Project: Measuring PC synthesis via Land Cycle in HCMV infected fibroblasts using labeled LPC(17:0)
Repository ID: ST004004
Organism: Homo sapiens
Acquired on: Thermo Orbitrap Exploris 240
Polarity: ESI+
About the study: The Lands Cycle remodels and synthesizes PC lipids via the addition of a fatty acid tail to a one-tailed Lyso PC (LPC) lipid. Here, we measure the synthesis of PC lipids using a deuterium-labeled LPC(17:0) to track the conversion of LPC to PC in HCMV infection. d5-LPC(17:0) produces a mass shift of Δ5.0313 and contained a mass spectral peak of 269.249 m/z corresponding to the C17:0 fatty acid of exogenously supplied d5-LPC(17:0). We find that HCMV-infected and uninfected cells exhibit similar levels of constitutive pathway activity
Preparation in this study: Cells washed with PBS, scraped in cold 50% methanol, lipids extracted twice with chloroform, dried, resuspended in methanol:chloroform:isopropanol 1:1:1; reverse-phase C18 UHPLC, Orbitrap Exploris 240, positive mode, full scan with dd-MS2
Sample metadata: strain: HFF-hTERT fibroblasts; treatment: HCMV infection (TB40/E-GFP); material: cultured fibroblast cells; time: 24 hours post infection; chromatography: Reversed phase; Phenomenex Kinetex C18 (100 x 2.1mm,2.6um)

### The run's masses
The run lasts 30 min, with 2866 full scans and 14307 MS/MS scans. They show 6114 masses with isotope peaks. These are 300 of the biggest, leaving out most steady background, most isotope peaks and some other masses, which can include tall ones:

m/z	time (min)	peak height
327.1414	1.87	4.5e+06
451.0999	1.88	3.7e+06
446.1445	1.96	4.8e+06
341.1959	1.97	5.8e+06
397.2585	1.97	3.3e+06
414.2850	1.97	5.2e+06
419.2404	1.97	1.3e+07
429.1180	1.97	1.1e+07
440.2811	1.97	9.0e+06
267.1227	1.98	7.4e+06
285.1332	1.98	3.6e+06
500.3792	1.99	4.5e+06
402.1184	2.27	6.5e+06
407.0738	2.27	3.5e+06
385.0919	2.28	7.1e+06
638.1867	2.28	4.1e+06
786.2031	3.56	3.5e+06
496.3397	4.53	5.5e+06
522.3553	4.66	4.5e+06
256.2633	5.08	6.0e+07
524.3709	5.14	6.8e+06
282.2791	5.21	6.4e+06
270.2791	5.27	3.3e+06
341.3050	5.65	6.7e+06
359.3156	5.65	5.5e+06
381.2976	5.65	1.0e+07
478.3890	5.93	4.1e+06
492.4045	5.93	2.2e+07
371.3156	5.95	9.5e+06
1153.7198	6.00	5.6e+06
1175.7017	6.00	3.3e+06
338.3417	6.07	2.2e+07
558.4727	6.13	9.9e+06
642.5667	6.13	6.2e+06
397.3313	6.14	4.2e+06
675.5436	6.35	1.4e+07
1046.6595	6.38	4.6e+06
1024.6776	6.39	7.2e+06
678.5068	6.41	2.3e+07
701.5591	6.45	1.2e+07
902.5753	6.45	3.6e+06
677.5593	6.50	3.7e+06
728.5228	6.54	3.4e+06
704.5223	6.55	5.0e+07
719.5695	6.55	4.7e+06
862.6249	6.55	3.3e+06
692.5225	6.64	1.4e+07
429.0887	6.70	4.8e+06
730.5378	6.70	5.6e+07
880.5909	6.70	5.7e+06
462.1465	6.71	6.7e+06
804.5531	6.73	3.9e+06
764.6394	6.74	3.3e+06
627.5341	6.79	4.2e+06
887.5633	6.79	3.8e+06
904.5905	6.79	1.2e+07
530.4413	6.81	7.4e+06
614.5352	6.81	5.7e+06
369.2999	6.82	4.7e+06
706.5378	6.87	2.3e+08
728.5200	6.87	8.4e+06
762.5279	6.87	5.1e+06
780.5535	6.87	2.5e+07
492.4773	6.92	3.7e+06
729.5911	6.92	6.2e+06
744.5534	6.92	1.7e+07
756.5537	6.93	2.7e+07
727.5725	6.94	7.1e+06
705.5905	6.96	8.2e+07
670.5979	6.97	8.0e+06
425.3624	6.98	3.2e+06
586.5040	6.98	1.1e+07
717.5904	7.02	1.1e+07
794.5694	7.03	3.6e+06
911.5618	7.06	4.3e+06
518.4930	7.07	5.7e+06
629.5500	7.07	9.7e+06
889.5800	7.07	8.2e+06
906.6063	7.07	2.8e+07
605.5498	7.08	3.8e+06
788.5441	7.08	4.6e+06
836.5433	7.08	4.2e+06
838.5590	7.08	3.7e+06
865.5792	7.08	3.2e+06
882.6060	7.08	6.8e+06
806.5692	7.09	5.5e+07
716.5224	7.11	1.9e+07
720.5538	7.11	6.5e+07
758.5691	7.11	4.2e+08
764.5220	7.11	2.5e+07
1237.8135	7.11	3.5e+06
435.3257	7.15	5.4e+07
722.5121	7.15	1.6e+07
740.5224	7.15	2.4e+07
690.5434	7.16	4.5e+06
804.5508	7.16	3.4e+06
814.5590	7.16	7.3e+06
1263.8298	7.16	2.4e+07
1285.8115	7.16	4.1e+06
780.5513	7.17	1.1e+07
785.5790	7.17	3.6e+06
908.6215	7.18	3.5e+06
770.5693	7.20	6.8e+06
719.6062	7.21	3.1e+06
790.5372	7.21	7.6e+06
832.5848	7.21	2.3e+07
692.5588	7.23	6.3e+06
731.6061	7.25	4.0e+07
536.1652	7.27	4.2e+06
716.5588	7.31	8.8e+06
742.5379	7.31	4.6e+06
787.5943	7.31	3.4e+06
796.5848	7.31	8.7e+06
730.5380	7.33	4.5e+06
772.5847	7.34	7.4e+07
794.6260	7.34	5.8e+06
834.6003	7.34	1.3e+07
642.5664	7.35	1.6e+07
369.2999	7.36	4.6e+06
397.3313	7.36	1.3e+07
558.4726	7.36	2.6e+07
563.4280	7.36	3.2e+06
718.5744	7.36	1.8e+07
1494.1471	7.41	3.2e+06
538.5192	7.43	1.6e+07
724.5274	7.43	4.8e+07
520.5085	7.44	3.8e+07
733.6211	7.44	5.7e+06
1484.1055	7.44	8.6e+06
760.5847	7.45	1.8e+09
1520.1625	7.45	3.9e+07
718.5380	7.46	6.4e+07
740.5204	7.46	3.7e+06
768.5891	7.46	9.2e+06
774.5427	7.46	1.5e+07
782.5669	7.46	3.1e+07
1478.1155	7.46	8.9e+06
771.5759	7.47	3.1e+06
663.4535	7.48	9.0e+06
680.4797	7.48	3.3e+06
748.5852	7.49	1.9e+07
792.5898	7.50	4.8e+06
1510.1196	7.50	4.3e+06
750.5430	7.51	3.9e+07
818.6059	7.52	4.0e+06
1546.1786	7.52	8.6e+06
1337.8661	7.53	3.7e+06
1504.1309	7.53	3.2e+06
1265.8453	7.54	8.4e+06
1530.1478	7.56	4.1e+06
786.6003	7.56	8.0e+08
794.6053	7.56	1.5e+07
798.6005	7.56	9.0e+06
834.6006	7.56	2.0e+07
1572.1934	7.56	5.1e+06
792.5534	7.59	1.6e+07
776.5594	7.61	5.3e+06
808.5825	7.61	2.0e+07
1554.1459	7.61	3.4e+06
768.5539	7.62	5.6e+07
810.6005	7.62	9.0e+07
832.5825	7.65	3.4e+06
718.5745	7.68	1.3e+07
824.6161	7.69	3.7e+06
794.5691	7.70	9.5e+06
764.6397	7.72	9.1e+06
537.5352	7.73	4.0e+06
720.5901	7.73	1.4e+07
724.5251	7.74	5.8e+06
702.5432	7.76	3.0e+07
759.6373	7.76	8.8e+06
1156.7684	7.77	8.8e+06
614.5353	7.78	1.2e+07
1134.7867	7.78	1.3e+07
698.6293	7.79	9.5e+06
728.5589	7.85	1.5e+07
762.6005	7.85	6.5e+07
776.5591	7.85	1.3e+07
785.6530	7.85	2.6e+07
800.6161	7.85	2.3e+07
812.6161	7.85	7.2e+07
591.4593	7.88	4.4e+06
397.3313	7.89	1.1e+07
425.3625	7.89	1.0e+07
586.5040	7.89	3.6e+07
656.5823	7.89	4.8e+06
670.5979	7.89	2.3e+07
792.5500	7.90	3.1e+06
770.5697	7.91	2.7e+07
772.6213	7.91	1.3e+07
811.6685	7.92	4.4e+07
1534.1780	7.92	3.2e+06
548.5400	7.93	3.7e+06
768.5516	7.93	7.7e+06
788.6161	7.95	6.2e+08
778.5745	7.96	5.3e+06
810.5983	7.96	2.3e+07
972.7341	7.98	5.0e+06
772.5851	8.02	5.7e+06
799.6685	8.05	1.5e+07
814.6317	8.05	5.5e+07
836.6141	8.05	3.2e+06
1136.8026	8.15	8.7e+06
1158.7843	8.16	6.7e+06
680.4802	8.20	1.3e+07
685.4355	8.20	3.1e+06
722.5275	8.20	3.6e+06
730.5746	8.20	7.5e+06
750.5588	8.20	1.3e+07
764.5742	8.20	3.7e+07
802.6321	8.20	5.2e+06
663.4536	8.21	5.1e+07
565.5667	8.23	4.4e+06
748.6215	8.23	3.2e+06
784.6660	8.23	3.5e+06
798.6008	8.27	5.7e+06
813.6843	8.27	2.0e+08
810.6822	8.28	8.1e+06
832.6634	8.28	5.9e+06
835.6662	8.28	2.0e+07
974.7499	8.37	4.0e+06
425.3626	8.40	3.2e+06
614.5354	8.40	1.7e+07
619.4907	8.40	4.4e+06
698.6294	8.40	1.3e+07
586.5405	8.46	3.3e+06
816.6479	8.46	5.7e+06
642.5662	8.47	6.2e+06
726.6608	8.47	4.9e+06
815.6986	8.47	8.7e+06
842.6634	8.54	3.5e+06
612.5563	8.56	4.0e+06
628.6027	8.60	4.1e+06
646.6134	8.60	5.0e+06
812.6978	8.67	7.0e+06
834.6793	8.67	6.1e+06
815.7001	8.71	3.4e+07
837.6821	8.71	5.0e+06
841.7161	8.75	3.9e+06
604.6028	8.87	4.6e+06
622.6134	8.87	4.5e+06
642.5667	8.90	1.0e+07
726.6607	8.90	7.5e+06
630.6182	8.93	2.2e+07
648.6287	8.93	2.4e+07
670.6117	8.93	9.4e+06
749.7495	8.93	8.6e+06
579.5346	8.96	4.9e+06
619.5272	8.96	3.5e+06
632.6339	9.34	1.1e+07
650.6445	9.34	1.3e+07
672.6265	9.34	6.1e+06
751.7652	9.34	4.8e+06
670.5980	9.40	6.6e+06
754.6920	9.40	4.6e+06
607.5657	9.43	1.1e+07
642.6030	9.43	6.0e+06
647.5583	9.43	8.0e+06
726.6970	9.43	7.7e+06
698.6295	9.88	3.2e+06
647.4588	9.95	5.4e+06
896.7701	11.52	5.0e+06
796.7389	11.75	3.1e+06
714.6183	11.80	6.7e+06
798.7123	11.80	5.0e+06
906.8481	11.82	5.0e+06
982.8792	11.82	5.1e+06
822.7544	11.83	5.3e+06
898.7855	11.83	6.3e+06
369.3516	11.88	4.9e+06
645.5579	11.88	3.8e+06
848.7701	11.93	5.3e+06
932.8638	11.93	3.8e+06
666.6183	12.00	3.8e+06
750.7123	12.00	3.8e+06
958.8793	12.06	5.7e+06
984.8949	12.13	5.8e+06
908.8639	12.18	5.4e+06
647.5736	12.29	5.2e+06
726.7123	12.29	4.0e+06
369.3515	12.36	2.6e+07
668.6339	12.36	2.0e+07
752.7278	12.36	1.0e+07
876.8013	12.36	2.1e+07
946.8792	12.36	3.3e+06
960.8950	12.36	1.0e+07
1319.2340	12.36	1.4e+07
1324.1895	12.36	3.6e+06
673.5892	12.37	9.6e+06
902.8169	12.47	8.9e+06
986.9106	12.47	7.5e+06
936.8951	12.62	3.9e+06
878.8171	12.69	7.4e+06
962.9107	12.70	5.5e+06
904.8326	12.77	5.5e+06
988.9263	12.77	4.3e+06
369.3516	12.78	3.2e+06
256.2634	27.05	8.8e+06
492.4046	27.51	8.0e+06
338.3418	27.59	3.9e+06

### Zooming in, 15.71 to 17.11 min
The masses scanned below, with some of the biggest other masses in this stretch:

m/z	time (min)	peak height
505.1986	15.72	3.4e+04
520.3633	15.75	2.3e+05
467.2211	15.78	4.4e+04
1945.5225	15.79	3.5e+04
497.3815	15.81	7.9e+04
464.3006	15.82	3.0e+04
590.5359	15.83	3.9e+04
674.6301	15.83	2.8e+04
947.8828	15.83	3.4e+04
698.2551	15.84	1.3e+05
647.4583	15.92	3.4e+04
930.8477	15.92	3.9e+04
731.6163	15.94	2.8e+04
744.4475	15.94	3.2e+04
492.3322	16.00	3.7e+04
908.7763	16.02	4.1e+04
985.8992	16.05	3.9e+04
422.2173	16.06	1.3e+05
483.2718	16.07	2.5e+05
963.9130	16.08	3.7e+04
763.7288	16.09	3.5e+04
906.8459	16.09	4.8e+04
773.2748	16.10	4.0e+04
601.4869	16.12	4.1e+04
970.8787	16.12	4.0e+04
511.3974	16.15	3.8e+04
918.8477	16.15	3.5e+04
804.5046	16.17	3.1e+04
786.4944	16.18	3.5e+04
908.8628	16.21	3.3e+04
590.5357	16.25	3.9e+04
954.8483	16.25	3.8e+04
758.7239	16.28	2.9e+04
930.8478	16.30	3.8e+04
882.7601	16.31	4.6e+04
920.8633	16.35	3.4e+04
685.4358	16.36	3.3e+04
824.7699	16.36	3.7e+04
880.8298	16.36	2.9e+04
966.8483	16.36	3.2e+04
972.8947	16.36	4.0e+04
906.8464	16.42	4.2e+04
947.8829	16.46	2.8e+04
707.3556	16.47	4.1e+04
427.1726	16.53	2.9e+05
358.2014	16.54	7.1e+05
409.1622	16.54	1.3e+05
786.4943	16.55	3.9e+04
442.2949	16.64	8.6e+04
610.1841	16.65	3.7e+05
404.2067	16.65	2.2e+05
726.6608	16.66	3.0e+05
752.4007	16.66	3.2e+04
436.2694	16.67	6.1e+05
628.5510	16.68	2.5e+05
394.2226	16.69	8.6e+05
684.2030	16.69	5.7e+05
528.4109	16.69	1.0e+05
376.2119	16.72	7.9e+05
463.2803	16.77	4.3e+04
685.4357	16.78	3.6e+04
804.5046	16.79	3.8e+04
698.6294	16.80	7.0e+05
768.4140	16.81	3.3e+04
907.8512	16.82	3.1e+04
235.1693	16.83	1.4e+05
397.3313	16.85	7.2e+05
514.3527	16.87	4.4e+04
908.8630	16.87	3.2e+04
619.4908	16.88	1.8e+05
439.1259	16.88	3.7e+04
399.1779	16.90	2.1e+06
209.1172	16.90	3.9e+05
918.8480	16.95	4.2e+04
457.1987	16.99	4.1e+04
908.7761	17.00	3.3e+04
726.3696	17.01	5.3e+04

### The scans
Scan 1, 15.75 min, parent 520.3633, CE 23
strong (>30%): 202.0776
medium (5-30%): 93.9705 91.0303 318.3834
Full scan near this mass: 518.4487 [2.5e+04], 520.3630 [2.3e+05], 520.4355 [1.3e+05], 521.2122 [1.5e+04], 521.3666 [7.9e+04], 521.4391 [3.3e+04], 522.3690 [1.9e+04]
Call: Best ion formula, uncertain: C30H50NO6+. Estimated probability 0.60.
Ranked candidates for C30H46O6 [M+NH4]+: Medicagenic acid, CC1(C)CCC2(C(=O)O)CCC3(C)C(=CCC4C5(C)CC(O)C(O)C(C)(C(=O)O)C5CCC43C)C2C1: 0.13; other: 0.87

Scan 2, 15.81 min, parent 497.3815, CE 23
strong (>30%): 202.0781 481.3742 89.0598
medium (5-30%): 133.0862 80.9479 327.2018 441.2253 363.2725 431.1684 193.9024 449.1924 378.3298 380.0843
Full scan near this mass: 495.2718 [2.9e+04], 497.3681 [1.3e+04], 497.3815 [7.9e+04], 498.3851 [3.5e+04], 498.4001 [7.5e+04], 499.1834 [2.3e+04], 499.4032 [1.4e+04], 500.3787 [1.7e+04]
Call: No formula scored well. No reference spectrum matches.

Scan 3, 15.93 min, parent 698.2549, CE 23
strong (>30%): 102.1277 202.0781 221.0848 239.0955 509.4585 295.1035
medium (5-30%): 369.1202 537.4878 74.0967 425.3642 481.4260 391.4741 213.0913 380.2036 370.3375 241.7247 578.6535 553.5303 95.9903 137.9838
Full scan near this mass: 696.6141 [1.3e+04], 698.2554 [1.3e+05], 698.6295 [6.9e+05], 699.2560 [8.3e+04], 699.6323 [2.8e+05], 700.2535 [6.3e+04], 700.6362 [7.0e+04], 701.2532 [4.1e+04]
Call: No formula scored well. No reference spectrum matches. The spectrum may be mixed.

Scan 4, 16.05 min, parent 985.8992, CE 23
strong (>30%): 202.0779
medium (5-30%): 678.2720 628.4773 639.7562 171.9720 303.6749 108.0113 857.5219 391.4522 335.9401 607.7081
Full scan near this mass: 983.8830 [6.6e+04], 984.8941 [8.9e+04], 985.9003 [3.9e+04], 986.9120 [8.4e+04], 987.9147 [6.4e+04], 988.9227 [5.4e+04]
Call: Best ion formula, uncertain: C63H118NO6+. What was isolated is the M+1 isotope of that ion.

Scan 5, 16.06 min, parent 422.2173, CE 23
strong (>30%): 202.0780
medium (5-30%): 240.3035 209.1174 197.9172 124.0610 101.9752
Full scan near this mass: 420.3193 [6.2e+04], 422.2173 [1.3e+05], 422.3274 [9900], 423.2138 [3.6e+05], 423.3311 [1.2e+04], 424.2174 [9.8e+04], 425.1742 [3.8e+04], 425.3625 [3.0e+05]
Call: Composition C22H32NO7+; not identified further. A better scan would help confirm this. Estimated probability 0.91.
Peaks: 209.1174 C12H17O3+
Ranked candidates for C22H28O7 [M+NH4]+: 2,5-bis(3,4,5-trimethoxyphenyl)oxolane, COc1cc(C2CCC(c3cc(OC)c(OC)c(OC)c3)O2)cc(OC)c1OC: 0.22; other: 0.78

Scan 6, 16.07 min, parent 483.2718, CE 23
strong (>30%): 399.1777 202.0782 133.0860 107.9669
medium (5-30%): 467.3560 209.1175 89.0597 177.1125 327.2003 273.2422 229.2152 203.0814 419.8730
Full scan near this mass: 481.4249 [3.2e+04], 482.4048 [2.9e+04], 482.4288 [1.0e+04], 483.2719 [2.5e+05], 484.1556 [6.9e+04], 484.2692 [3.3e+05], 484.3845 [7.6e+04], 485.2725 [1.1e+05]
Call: No formula scored well. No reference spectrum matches.

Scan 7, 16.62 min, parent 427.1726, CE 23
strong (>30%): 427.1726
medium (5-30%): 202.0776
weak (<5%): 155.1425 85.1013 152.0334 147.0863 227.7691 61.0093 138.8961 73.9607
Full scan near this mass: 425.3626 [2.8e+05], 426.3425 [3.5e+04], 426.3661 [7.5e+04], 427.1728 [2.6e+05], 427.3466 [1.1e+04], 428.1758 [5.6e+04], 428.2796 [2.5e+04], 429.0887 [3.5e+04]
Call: Best ion formula, uncertain: C22H28NaO7+. Another ion of the same compound would help confirm this. Estimated probability 0.76.
Peaks: 85.1013 C6H13+; 155.1425 C10H19O+; 427.1726 C22H28NaO7+ precursor

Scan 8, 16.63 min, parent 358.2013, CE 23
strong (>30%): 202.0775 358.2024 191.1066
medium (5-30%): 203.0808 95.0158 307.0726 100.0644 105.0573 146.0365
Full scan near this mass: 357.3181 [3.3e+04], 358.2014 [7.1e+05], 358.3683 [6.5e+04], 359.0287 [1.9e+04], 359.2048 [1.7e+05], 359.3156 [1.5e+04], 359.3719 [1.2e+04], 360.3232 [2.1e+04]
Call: Best ion formula, uncertain: C21H28NO4+. A better scan would help confirm this.

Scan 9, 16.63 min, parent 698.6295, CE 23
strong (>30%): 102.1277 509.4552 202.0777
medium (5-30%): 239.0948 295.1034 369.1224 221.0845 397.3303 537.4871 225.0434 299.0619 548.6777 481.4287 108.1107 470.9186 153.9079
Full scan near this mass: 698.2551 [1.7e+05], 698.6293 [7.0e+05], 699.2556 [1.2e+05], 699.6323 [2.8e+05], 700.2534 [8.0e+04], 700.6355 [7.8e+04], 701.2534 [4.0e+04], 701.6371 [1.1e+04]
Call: Best ion formula, uncertain: C42H84NO6+. A better scan would help confirm this.

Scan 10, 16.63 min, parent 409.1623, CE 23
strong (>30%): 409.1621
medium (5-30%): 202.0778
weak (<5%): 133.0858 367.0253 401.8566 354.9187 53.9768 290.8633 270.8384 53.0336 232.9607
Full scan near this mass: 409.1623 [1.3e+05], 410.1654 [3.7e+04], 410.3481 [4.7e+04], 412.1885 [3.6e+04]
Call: Best ion formula, uncertain: C22H26NaO6+. Another ion of the same compound would help confirm this.

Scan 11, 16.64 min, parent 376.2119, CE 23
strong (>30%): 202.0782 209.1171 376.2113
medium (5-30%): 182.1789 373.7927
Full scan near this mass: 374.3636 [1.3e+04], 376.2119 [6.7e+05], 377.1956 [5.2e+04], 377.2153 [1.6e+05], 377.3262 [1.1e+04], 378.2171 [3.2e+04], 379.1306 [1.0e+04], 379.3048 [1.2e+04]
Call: [M+NH4]+ of C21H26O5, probably Bisphenol A (2,3-dihydroxypropyl) glycidyl ether, CC(C)(c1ccc(OCC(O)CO)cc1)c1ccc(OCC2CO2)cc1. A better scan would help confirm this. Estimated probability 0.71.
Peaks: 209.1171 C12H17O3+ (piece *C(C)(C)c1ccc(OCC(O)CO)cc1); 376.2113 C21H30NO5+ precursor
Ranked candidates for C21H26O5 [M+NH4]+: Bisphenol A (2,3-dihydroxypropyl) glycidyl ether, CC(C)(c1ccc(OCC(O)CO)cc1)c1ccc(OCC2CO2)cc1: 0.71; other: 0.29

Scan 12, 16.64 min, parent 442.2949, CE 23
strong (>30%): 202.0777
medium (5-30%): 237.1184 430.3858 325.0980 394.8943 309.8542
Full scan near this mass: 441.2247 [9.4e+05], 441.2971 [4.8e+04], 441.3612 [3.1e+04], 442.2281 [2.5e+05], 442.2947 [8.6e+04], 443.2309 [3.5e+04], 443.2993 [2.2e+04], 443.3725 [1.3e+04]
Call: Ranked ion formulas (unconfirmed): C27H40NO4+, score 0.11. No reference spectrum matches. The spectrum may be mixed.

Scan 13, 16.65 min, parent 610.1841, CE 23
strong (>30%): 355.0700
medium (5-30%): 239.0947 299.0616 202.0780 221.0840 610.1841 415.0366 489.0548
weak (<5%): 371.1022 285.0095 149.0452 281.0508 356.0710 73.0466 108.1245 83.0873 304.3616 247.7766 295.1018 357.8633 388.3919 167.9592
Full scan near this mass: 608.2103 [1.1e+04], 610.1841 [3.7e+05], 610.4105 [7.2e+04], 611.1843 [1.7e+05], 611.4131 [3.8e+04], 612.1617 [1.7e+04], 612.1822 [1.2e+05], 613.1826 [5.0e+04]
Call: Reads as siloxane background ion. Estimated probability 0.95.

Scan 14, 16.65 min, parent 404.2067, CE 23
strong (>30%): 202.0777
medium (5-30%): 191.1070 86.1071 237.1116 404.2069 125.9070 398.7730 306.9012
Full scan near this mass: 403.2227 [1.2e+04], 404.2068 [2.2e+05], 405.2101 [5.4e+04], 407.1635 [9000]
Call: Best ion formula, uncertain: C22H30NO6+. A better scan would help confirm this. Estimated probability 0.83.
Peaks: 191.1070 C12H15O2+; 237.1116 C13H17O4+; 404.2069 C22H30NO6+ precursor

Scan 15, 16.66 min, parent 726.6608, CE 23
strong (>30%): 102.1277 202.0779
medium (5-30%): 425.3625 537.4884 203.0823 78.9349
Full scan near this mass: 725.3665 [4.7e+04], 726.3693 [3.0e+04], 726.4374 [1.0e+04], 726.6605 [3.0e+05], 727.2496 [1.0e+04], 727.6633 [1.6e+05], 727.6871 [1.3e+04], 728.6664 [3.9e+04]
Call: Best ion formula, uncertain: C44H88NO6+. Estimated probability 0.86.
Peaks: 425.3625 C26H49O4+; 537.4884 C34H65O4+

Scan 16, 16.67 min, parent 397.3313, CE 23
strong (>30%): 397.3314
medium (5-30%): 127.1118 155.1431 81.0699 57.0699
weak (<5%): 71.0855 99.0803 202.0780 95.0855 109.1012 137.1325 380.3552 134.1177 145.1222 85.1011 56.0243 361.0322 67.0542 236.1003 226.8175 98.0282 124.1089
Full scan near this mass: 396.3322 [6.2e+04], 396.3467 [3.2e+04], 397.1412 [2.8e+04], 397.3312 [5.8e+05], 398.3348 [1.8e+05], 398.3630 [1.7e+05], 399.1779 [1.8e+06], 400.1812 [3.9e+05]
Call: Composition C24H45O4+; not identified further. Estimated probability 0.99. Likely class: Fatty Acyls.
Peaks: 57.0699 C4H9+; 67.0542 C5H7+; 71.0855 C5H11+; 81.0699 C6H9+; 85.1011 C6H13+; 95.0855 C7H11+; 99.0803 C6H11O+; 109.1012 C8H13+; 127.1118 C8H15O+; 137.1325 C10H17+; 145.1222 C8H17O2+; 155.1431 C10H19O+; 397.3314 C24H45O4+ precursor
Ranked candidates for C24H46O5 [M+H-H2O]+: [2-(hydroxymethyl)-2-(octanoyloxymethyl)butyl] decanoate, CCCCCCCCCC(=O)OCC(CC)(CO)COC(=O)CCCCCCC: 0.18; other: 0.82

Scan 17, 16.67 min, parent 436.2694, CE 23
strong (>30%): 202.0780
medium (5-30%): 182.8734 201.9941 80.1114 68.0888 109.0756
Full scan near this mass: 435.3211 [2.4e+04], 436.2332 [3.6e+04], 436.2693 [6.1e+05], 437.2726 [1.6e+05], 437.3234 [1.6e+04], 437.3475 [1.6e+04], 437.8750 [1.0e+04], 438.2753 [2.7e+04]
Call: Best ion formula, uncertain: C24H38NO6+. A better scan would help confirm this.

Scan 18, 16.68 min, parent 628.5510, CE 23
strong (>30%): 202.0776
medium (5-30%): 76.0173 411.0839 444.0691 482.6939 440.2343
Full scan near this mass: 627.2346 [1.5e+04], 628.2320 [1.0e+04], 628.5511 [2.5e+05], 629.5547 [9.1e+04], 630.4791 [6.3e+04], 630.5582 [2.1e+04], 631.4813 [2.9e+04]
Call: Best ion formula, uncertain: C37H74NO6+.

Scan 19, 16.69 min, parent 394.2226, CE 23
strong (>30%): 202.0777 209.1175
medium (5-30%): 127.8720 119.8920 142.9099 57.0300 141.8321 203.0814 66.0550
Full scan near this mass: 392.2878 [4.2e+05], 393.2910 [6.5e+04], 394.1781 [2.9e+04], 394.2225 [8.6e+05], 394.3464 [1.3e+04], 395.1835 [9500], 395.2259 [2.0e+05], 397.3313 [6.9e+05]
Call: Best ion formula, uncertain: C21H32NO6+. Estimated probability 0.68.
Peaks: 209.1175 C12H17O3+
Ranked candidates for C21H28O6 [M+NH4]+: Bisphenol A bis(2,3-dihydroxypropyl) ether, CC(C)(c1ccc(OCC(O)CO)cc1)c1ccc(OCC(O)CO)cc1: 0.20; other: 0.80

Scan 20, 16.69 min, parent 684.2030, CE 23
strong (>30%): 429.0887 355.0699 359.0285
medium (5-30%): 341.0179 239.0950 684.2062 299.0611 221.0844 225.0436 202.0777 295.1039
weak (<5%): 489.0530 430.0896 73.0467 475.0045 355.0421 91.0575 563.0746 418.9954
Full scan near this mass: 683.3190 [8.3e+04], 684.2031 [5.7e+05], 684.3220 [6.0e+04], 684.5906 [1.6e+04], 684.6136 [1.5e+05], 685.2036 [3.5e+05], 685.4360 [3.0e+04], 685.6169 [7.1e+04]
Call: Reads as siloxane background ion. Estimated probability 0.95.

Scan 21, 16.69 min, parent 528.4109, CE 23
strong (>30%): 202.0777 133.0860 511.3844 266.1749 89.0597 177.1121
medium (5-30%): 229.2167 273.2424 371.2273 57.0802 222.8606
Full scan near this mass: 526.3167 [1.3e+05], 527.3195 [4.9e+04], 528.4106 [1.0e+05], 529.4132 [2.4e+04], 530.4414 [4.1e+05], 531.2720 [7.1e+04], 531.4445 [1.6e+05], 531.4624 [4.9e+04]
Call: Composition C26H58NO9+; not identified further. Estimated probability 0.99. Likely class: Organooxygen compounds.
Peaks: 89.0597 C4H9O2+; 133.0860 C6H13O3+; 177.1121 C8H17O4+; 229.2167 C14H29O2+; 266.1749 C15H24NO3+; 273.2424 C16H33O3+; 371.2273 C16H35O9+; 511.3844 C26H55O9+

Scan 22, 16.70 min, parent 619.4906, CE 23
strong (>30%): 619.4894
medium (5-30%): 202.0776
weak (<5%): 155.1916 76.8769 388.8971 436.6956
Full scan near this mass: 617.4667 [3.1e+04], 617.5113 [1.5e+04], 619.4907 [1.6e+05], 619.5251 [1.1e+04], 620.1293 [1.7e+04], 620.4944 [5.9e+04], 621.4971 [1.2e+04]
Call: Best ion formula, uncertain: C36H68NaO6+. Another ion of the same compound would help confirm this.

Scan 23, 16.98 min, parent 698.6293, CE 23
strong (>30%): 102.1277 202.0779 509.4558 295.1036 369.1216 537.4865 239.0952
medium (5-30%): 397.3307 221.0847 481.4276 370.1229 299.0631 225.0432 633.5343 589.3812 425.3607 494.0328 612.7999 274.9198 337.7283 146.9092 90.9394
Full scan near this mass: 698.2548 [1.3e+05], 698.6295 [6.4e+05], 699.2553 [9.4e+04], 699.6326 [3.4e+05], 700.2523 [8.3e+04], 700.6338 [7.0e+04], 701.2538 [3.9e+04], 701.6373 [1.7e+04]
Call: Composition C42H84NO6+; not identified further.

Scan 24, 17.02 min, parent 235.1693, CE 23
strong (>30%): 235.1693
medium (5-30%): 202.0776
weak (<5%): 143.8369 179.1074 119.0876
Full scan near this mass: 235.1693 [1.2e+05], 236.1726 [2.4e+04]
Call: Best ion formula, uncertain: C15H23O2+.

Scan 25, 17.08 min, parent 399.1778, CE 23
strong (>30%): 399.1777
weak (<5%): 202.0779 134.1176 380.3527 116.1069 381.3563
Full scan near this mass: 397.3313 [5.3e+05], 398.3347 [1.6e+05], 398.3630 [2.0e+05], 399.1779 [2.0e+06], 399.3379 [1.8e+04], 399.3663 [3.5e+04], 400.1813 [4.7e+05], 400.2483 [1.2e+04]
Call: Best ion formula, uncertain: C21H28NaO6+. Another ion of the same compound would help confirm this.

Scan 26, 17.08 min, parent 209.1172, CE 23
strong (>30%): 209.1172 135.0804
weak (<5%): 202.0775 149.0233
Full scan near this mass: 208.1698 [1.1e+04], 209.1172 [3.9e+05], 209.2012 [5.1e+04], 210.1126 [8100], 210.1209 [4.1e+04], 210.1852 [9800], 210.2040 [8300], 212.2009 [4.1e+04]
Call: C12H17O3+; most likely C12H16O3 as [M+H]+. No structure assigned. Estimated probability 0.80.
Peaks: 135.0804 C9H11O+; 209.1172 C12H17O3+ precursor

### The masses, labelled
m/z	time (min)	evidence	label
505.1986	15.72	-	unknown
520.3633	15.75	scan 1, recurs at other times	tentatively C30H50NO6+ (perhaps background, or a peak's tail)
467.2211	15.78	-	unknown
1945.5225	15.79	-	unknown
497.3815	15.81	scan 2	unknown
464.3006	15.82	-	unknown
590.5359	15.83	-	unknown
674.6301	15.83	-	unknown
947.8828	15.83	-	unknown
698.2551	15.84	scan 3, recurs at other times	unknown (perhaps background, or a peak's tail)
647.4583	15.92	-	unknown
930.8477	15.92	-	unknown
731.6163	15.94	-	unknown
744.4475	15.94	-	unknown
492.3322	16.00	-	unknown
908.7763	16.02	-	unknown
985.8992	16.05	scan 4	perhaps an isotope peak of C63H118NO6+
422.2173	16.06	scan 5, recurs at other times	probably C22H32NO7+ (perhaps background, or a peak's tail)
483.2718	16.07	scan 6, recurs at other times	unknown (perhaps background, or a peak's tail)
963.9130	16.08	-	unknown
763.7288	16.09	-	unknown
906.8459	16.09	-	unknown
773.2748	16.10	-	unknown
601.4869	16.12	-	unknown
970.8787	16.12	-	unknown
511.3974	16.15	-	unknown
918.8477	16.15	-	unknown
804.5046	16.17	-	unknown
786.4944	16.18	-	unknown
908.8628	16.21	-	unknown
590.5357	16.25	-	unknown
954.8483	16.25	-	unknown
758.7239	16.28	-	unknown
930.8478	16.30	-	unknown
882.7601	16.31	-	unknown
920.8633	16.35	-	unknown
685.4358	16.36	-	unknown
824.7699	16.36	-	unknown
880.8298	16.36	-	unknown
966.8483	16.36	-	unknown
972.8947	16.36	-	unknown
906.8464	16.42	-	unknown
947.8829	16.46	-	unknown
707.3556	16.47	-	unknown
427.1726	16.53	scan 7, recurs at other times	tentatively C22H28NaO7+ (perhaps background, or a peak's tail)
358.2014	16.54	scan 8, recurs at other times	tentatively C21H28NO4+ (perhaps background, or a peak's tail)
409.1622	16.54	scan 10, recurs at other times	tentatively C22H26NaO6+ (perhaps background, or a peak's tail)
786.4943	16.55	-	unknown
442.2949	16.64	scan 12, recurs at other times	unknown (perhaps background, or a peak's tail)
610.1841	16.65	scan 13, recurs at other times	probably a siloxane background ion (perhaps background, or a peak's tail)
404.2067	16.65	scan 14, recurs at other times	tentatively C22H30NO6+ (perhaps background, or a peak's tail)
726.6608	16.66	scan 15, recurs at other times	tentatively C44H88NO6+ (perhaps background, or a peak's tail)
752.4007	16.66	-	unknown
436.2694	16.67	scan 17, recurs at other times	tentatively C24H38NO6+ (perhaps background, or a peak's tail)
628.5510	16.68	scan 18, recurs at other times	tentatively C37H74NO6+ (perhaps background, or a peak's tail)
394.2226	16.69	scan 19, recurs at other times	tentatively C21H32NO6+ (perhaps background, or a peak's tail)
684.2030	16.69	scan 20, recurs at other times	probably a siloxane background ion (perhaps background, or a peak's tail)
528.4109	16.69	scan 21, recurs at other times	C26H58NO9+ (perhaps background, or a peak's tail)
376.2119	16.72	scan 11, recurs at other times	likely Bisphenol A (2,3-dihydroxypropyl) glycidyl ether, C21H26O5 [M+NH4]+, usually a lab contaminant (perhaps background, or a peak's tail)
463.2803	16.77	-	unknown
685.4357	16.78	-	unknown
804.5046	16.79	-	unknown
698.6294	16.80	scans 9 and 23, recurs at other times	tentatively C42H84NO6+ (perhaps background, or a peak's tail)
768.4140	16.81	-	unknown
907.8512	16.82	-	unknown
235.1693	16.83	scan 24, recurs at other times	tentatively C15H23O2+ (perhaps background, or a peak's tail)
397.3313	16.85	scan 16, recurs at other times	C24H45O4+ (perhaps background, or a peak's tail)
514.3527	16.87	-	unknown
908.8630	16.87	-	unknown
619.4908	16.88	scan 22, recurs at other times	tentatively C36H68NaO6+ (perhaps background, or a peak's tail)
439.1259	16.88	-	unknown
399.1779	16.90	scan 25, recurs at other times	tentatively C21H28NaO6+ (perhaps background, or a peak's tail)
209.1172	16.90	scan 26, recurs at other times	probably C12H16O3 [M+H]+ (perhaps background, or a peak's tail)
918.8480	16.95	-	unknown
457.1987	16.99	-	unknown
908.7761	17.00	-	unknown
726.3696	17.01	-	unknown